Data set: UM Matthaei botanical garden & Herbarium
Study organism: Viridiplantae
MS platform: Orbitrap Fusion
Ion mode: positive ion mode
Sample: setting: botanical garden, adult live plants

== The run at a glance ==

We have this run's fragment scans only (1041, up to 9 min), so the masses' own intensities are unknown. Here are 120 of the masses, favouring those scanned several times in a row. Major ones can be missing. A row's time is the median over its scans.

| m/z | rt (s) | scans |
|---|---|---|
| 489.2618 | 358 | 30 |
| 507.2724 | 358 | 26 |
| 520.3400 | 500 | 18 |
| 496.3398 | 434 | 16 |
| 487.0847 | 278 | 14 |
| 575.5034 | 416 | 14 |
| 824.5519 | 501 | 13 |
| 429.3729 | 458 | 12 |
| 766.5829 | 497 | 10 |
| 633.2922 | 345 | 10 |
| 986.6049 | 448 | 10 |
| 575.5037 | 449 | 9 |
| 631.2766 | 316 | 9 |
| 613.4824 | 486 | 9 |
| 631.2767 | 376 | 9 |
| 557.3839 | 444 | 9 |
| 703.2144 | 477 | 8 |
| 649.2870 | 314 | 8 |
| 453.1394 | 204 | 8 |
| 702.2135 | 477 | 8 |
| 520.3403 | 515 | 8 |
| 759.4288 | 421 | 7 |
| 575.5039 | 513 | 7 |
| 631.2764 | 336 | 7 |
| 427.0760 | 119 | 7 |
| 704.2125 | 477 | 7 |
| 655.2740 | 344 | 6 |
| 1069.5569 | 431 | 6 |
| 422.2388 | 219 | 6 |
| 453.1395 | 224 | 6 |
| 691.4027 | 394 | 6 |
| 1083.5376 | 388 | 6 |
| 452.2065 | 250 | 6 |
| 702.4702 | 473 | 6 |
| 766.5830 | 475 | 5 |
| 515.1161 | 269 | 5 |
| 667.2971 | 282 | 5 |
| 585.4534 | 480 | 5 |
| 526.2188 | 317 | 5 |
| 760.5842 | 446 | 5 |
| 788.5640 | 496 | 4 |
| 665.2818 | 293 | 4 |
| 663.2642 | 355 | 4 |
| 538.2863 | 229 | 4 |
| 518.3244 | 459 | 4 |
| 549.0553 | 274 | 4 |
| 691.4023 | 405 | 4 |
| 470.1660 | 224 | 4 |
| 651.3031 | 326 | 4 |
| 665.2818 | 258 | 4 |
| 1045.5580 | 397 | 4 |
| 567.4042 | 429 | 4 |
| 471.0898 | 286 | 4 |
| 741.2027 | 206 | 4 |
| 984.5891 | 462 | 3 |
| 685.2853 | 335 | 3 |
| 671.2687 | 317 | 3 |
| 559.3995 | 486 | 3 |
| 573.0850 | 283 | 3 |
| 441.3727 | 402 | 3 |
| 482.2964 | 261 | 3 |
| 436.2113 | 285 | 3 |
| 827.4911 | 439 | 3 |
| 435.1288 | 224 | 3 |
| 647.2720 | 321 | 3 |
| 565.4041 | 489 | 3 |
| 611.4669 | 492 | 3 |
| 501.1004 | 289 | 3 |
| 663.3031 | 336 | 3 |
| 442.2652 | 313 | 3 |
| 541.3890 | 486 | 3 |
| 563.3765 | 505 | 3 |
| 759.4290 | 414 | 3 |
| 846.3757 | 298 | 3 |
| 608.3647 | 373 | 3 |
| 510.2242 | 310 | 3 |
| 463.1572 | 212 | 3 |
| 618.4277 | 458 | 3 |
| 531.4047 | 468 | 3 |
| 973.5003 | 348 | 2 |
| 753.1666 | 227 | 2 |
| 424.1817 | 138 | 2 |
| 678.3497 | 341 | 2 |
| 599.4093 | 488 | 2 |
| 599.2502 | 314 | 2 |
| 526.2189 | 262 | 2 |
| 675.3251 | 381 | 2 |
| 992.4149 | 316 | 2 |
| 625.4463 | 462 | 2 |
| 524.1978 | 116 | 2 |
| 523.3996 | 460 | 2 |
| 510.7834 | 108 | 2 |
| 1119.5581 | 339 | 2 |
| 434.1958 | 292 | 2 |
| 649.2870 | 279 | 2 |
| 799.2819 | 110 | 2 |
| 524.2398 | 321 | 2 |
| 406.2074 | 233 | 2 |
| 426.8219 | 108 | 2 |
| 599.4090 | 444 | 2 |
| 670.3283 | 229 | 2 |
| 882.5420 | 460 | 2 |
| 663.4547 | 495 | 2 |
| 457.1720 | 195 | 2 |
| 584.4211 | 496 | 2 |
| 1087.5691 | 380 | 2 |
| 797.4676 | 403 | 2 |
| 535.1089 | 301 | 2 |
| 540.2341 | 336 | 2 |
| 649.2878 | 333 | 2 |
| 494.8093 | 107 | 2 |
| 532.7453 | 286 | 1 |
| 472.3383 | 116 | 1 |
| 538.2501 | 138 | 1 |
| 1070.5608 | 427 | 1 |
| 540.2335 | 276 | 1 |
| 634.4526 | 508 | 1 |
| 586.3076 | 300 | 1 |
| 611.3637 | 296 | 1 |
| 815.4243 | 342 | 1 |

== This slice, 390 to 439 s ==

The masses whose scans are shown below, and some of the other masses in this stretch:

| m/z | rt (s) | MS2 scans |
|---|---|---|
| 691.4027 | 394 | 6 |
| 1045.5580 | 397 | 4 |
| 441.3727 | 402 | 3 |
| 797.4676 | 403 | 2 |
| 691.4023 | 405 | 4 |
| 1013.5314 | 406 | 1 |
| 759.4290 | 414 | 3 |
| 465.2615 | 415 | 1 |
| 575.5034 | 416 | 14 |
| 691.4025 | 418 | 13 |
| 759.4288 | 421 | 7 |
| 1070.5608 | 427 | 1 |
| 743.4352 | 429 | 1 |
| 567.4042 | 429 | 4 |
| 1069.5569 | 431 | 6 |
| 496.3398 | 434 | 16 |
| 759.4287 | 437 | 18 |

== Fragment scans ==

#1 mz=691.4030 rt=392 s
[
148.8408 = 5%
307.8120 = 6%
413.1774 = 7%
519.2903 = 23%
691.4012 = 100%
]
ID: Best ion formula, uncertain: C36H60NaO11+. This scan alone may not settle the call.

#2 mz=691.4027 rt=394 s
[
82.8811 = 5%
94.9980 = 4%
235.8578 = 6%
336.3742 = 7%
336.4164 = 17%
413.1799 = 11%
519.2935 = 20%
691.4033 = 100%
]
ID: Best ion formula, uncertain: C36H60NaO11+. This scan alone may not settle the call.

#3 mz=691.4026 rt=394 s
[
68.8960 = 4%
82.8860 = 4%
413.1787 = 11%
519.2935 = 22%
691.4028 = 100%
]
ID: Best ion formula, uncertain: C36H60NaO11+. Confidence 0.76.
Peaks: 691.4028: C36H60NaO11+ (precursor); 519.2935: C27H44NaO8+ (loss of C9H16O3); 413.1787: C18H30NaO9+

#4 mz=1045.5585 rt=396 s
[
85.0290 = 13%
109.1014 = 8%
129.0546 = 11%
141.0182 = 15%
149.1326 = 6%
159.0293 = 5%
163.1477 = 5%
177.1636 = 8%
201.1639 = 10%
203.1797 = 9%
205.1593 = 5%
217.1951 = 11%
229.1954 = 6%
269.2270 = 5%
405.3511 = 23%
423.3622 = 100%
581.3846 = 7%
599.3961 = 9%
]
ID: C52H85O21+; most likely C52H84O21 as [M+H]+. No structure assigned. Confidence 0.89.
Peaks: 599.3961: C36H55O7+; 581.3846: C36H53O6+; 423.3622: C30H47O+; 405.3511: C30H45+; 269.2270: C20H29+; 229.1954: C17H25+; 217.1951: C16H25+; 205.1593: C14H21O+; 203.1797: C15H23+; 201.1639: C15H21+; 177.1636: C13H21+; 163.1477: C12H19+; 159.0293: C6H7O5+; 149.1326: C11H17+; 141.0182: C6H5O4+; 129.0546: C6H9O3+; 109.1014: C8H13+; 85.0290: C4H5O2+

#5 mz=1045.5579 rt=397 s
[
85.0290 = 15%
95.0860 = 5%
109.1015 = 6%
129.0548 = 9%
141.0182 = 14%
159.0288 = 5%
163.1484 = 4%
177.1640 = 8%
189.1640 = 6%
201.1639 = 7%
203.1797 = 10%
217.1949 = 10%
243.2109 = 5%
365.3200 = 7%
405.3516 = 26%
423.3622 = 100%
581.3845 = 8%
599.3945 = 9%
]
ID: C52H85O21+; most likely C52H84O21 as [M+H]+. No structure assigned. Confidence 0.90.
Peaks: 599.3945: C36H55O7+; 581.3845: C36H53O6+; 423.3622: C30H47O+; 405.3516: C30H45+; 365.3200: C27H41+; 243.2109: C18H27+; 217.1949: C16H25+; 203.1797: C15H23+; 201.1639: C15H21+; 189.1640: C14H21+; 177.1640: C13H21+; 163.1484: C12H19+; 159.0288: C6H7O5+; 141.0182: C6H5O4+; 129.0548: C6H9O3+; 109.1015: C8H13+; 95.0860: C7H11+; 85.0290: C4H5O2+

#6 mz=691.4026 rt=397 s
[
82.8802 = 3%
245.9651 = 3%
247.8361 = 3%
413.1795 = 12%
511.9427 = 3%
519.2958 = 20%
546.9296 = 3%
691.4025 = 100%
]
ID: Best ion formula, uncertain: C36H60NaO11+. This scan alone may not settle the call. Confidence 0.75.
Peaks: 691.4025: C36H60NaO11+ (precursor); 413.1795: C18H30NaO9+

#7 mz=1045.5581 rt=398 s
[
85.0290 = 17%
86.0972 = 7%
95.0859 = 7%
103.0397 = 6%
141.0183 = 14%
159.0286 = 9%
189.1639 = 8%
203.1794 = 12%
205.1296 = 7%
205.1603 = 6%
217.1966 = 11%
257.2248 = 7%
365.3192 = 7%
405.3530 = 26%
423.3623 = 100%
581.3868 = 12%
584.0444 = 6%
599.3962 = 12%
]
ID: C52H85O21+; most likely C52H84O21 as [M+H]+. No structure assigned. Confidence 0.85.
Peaks: 599.3962: C36H55O7+; 581.3868: C36H53O6+; 423.3623: C30H47O+; 405.3530: C30H45+; 203.1794: C15H23+; 189.1639: C14H21+; 159.0286: C6H7O5+; 141.0183: C6H5O4+; 103.0397: C4H7O3+; 95.0859: C7H11+; 85.0290: C4H5O2+

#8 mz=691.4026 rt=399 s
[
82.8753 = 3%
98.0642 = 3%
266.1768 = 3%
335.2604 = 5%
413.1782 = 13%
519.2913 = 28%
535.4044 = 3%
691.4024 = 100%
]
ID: Best ion formula, uncertain: C36H60NaO11+. This scan alone may not settle the call.

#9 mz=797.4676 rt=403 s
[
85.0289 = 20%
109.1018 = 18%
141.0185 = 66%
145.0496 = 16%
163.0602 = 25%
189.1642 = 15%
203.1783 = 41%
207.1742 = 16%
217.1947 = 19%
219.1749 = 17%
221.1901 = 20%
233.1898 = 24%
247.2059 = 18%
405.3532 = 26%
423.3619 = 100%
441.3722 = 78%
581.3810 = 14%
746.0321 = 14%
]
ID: Tentatively Soyasaponin III, CC1(C)CC(O)C2(C)CCC3(C)C(=CCC4C5(C)CCC(OC6OC(C(=O)O)C(O)C(O)C6OC6OC(CO)C(O)C(O)C6O)C(C)(CO)C5CCC43C)C2C1 or a related isomer (C42H68O14, [M+H]+). Confidence 0.52.
Peaks: 441.3722: C30H49O2+; 423.3619: C30H47O+; 405.3532: C30H45+; 247.2059: C17H27O+; 233.1898: C16H25O+; 221.1901: C15H25O+; 219.1749: C15H23O+; 217.1947: C16H25+; 207.1742: C14H23O+; 189.1642: C14H21+; 163.0602: C6H11O5+; 145.0496: C6H9O4+; 141.0185: C6H5O4+; 109.1018: C8H13+; 85.0289: C4H5O2+
Possible structures for C42H68O14 [M+H]+ (probability): Soyasaponin III, CC1(C)CC(O)C2(C)CCC3(C)C(=CCC4C5(C)CCC(OC6OC(C(=O)O)C(O)C(O)C6OC6OC(CO)C(O)C(O)C6O)C(C)(CO)C5CCC43C)C2C1, p=0.29; something else, p=0.71

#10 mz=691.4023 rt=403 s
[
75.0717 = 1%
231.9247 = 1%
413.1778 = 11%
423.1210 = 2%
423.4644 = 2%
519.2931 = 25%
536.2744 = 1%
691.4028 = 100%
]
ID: Best ion formula, uncertain: C36H60NaO11+. This scan alone may not settle the call. Confidence 0.75.
Peaks: 691.4028: C36H60NaO11+ (precursor); 519.2931: C27H44NaO8+ (loss of C9H16O3); 413.1778: C18H30NaO9+

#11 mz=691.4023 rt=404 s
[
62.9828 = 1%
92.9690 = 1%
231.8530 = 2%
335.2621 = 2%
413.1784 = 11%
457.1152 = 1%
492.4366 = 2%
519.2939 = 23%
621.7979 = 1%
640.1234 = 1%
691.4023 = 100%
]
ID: Best ion formula, uncertain: C36H60NaO11+. This scan alone may not settle the call. Confidence 0.75.
Peaks: 691.4023: C36H60NaO11+ (precursor); 519.2939: C27H44NaO8+ (loss of C9H16O3); 413.1784: C18H30NaO9+

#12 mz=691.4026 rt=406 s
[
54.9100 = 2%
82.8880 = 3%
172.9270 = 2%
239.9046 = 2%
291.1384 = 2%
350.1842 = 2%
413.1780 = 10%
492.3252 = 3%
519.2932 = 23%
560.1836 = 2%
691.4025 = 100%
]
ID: Best ion formula, uncertain: C36H60NaO11+. This scan alone may not settle the call. Confidence 0.79.
Peaks: 691.4025: C36H60NaO11+ (precursor); 519.2932: C27H44NaO8+ (loss of C9H16O3); 413.1780: C18H30NaO9+; 291.1384: C20H19O2+

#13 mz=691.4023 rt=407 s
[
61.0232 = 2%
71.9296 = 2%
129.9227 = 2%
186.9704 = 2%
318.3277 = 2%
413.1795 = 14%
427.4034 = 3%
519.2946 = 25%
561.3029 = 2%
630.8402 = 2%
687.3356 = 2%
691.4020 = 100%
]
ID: Best ion formula, uncertain: C36H60NaO11+. This scan alone may not settle the call. Confidence 0.79.
Peaks: 691.4020: C36H60NaO11+ (precursor); 561.3029: C29H46NaO9+ (loss of C7H14O2); 413.1795: C18H30NaO9+

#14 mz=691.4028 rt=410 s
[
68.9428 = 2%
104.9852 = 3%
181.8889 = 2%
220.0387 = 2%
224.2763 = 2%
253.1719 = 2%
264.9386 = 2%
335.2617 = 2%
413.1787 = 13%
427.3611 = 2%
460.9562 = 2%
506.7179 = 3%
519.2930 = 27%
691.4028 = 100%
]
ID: Best ion formula, uncertain: C36H60NaO11+. This scan alone may not settle the call. Confidence 0.79.
Peaks: 691.4028: C36H60NaO11+ (precursor); 519.2930: C27H44NaO8+ (loss of C9H16O3); 413.1787: C18H30NaO9+

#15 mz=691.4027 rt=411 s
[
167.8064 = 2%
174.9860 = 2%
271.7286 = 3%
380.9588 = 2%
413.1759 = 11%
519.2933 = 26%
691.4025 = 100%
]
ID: Best ion formula, uncertain: C36H60NaO11+. This scan alone may not settle the call. Confidence 0.79.
Peaks: 691.4025: C36H60NaO11+ (precursor); 519.2933: C27H44NaO8+ (loss of C9H16O3)

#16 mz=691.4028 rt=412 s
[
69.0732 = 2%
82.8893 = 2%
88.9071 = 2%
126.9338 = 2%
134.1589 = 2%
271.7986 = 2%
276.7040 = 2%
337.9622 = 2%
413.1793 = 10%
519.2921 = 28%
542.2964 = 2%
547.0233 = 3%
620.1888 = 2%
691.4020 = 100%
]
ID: Best ion formula, uncertain: C36H60NaO11+. This scan alone may not settle the call. Confidence 0.79.
Peaks: 691.4020: C36H60NaO11+ (precursor); 519.2921: C27H44NaO8+ (loss of C9H16O3); 413.1793: C18H30NaO9+

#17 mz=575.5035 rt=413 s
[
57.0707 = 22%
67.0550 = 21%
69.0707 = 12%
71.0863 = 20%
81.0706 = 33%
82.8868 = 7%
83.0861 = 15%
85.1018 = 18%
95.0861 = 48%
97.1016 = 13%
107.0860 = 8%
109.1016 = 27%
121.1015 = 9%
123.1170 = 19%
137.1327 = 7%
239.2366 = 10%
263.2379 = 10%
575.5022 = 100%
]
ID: C37H67O4+; most likely C37H68O5 as [M+H-H2O]+. No structure assigned. Confidence 0.82.
Peaks: 575.5022: C37H67O4+ (precursor); 263.2379: C18H31O+; 239.2366: C16H31O+; 137.1327: C10H17+; 123.1170: C9H15+; 121.1015: C9H13+; 109.1016: C8H13+; 107.0860: C8H11+; 97.1016: C7H13+; 95.0861: C7H11+; 85.1018: C6H13+; 83.0861: C6H11+; 81.0706: C6H9+; 71.0863: C5H11+; 69.0707: C5H9+; 67.0550: C5H7+; 57.0707: C4H9+

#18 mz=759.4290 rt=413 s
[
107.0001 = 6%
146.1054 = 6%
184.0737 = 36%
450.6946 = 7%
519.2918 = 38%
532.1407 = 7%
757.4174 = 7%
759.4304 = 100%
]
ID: Best ion formula, uncertain: C48H60N2O4P+.

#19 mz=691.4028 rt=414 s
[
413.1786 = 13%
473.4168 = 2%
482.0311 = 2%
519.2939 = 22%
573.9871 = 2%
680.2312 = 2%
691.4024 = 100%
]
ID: Best ion formula, uncertain: C36H60NaO11+. Confidence 0.71.
Peaks: 691.4024: C36H60NaO11+ (precursor); 519.2939: C27H44NaO8+ (loss of C9H16O3); 413.1786: C18H30NaO9+

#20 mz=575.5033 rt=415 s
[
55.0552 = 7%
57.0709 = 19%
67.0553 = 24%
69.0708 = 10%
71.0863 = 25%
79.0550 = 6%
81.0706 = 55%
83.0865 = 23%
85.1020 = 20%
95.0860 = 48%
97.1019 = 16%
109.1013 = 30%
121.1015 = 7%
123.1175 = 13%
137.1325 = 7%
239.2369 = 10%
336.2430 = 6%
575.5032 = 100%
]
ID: C37H67O4+; most likely C37H68O5 as [M+H-H2O]+. No structure assigned. Confidence 0.82.
Peaks: 575.5032: C37H67O4+ (precursor); 239.2369: C16H31O+; 137.1325: C10H17+; 123.1175: C9H15+; 121.1015: C9H13+; 109.1013: C8H13+; 97.1019: C7H13+; 95.0860: C7H11+; 85.1020: C6H13+; 83.0865: C6H11+; 81.0706: C6H9+; 79.0550: C6H7+; 71.0863: C5H11+; 69.0708: C5H9+; 67.0553: C5H7+; 57.0709: C4H9+; 55.0552: C4H7+

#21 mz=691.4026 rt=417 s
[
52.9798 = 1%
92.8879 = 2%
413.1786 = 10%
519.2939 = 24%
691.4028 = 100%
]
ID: Best ion formula, uncertain: C36H60NaO11+. Confidence 0.81.
Peaks: 691.4028: C36H60NaO11+ (precursor); 519.2939: C27H44NaO8+ (loss of C9H16O3); 413.1786: C18H30NaO9+

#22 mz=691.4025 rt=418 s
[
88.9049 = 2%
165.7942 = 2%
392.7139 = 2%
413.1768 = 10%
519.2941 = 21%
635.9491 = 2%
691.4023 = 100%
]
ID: Best ion formula, uncertain: C36H60NaO11+. This scan alone may not settle the call. Confidence 0.79.
Peaks: 691.4023: C36H60NaO11+ (precursor); 519.2941: C27H44NaO8+ (loss of C9H16O3)

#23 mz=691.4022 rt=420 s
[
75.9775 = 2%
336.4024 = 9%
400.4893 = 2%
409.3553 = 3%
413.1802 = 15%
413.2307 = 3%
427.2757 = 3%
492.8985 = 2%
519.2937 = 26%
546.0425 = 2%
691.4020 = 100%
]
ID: Best ion formula, uncertain: C36H60NaO11+. This scan alone may not settle the call. Confidence 0.77.
Peaks: 691.4020: C36H60NaO11+ (precursor); 519.2937: C27H44NaO8+ (loss of C9H16O3); 413.2307: C23H34NaO5+

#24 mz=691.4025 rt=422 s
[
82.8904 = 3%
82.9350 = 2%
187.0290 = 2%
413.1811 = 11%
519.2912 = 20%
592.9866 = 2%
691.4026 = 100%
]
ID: Best ion formula, uncertain: C36H60NaO11+. This scan alone may not settle the call.

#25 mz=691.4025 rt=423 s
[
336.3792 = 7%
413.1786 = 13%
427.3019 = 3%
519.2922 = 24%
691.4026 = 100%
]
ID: Best ion formula, uncertain: C36H60NaO11+. Confidence 0.78.
Peaks: 691.4026: C36H60NaO11+ (precursor); 519.2922: C27H44NaO8+ (loss of C9H16O3); 413.1786: C18H30NaO9+

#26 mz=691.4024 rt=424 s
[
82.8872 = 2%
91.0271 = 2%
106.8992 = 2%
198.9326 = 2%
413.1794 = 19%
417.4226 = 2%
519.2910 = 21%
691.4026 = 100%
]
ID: Best ion formula, uncertain: C36H60NaO11+. This scan alone may not settle the call.

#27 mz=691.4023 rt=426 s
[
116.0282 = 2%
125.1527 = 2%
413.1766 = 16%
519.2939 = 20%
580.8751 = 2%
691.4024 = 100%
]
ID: Best ion formula, uncertain: C36H60N4O5PS+.

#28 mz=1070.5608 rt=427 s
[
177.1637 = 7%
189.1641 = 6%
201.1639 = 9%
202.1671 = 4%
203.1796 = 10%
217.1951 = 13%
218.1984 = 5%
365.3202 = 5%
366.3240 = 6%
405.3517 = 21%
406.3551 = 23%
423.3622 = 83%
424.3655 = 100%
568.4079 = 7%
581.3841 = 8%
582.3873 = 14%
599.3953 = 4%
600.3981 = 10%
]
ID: Composition C54H85O21+; not identified further. What was isolated is the M+1 isotope of that ion.

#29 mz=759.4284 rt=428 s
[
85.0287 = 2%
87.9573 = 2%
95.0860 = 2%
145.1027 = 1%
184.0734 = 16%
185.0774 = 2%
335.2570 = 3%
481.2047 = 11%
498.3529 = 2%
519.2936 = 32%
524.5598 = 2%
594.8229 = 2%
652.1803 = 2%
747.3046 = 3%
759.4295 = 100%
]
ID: By mass alone: 95.0860 C7H11+, 85.0287 C4H5O2+.

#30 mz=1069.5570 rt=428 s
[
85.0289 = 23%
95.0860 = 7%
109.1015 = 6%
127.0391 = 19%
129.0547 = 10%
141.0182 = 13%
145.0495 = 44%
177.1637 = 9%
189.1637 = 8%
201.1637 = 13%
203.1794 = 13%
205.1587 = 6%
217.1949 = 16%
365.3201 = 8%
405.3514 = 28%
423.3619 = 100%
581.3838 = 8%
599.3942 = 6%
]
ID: [M+H]+ of C54H84O21; probably Soyasaponin bg, CC1=C(O)C(=O)CC(OC2CC(C)(C)CC3C4=CCC5C6(C)CCC(OC7OC(C(=O)O)C(O)C(O)C7OC7OC(CO)C(O)C(O)C7OC7OC(C)C(O)C(O)C7O)C(C)(CO)C6CCC5(C)C4(C)CCC23C)O1 or a near isomer. Confidence 0.81.
Peaks: 599.3942: C36H55O7+; 423.3619: C30H47O+; 405.3514: C30H45+; 365.3201: C27H41+; 217.1949: C16H25+; 205.1587: C14H21O+; 203.1794: C15H23+; 201.1637: C15H21+; 189.1637: C14H21+; 177.1637: C13H21+; 145.0495: C6H9O4+; 141.0182: C6H5O4+; 129.0547: C6H9O3+; 127.0391: C6H7O3+; 109.1015: C8H13+; 95.0860: C7H11+; 85.0289: C4H5O2+
Possible structures for C54H84O21 [M+H]+ (probability): Soyasaponin bg, CC1=C(O)C(=O)CC(OC2CC(C)(C)CC3C4=CCC5C6(C)CCC(OC7OC(C(=O)O)C(O)C(O)C7OC7OC(CO)C(O)C(O)C7OC7OC(C)C(O)C(O)C7O)C(C)(CO)C6CCC5(C)C4(C)CCC23C)O1, p=0.18; something else, p=0.82

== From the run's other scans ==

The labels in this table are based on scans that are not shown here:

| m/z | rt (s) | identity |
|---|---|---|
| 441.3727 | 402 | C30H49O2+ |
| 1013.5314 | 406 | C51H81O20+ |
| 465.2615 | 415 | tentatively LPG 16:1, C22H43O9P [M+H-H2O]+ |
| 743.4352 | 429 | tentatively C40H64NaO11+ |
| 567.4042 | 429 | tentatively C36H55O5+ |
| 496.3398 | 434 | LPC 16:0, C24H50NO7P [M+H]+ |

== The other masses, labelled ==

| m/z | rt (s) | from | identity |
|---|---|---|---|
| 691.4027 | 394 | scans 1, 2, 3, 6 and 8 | tentatively C36H60NaO11+ |
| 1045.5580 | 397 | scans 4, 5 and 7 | probably C52H84O21 [M+H]+ |
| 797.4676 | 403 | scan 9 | tentatively Soyasaponin III or an isomer, C42H68O14 [M+H]+ |
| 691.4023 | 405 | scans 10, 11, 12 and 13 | tentatively C36H60NaO11+ |
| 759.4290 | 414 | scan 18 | tentatively C48H60N2O4P+ |
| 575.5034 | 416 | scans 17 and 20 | probably C37H68O5 [M+H-H2O]+ |
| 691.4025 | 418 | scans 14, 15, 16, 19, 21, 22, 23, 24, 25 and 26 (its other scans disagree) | tentatively C36H60NaO11+ |
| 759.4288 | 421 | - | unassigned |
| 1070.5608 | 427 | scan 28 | perhaps an isotope peak of C54H85O21+ |
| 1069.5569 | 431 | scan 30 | likely Soyasaponin bg or an isomer, C54H84O21 [M+H]+ |
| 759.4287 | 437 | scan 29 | unassigned |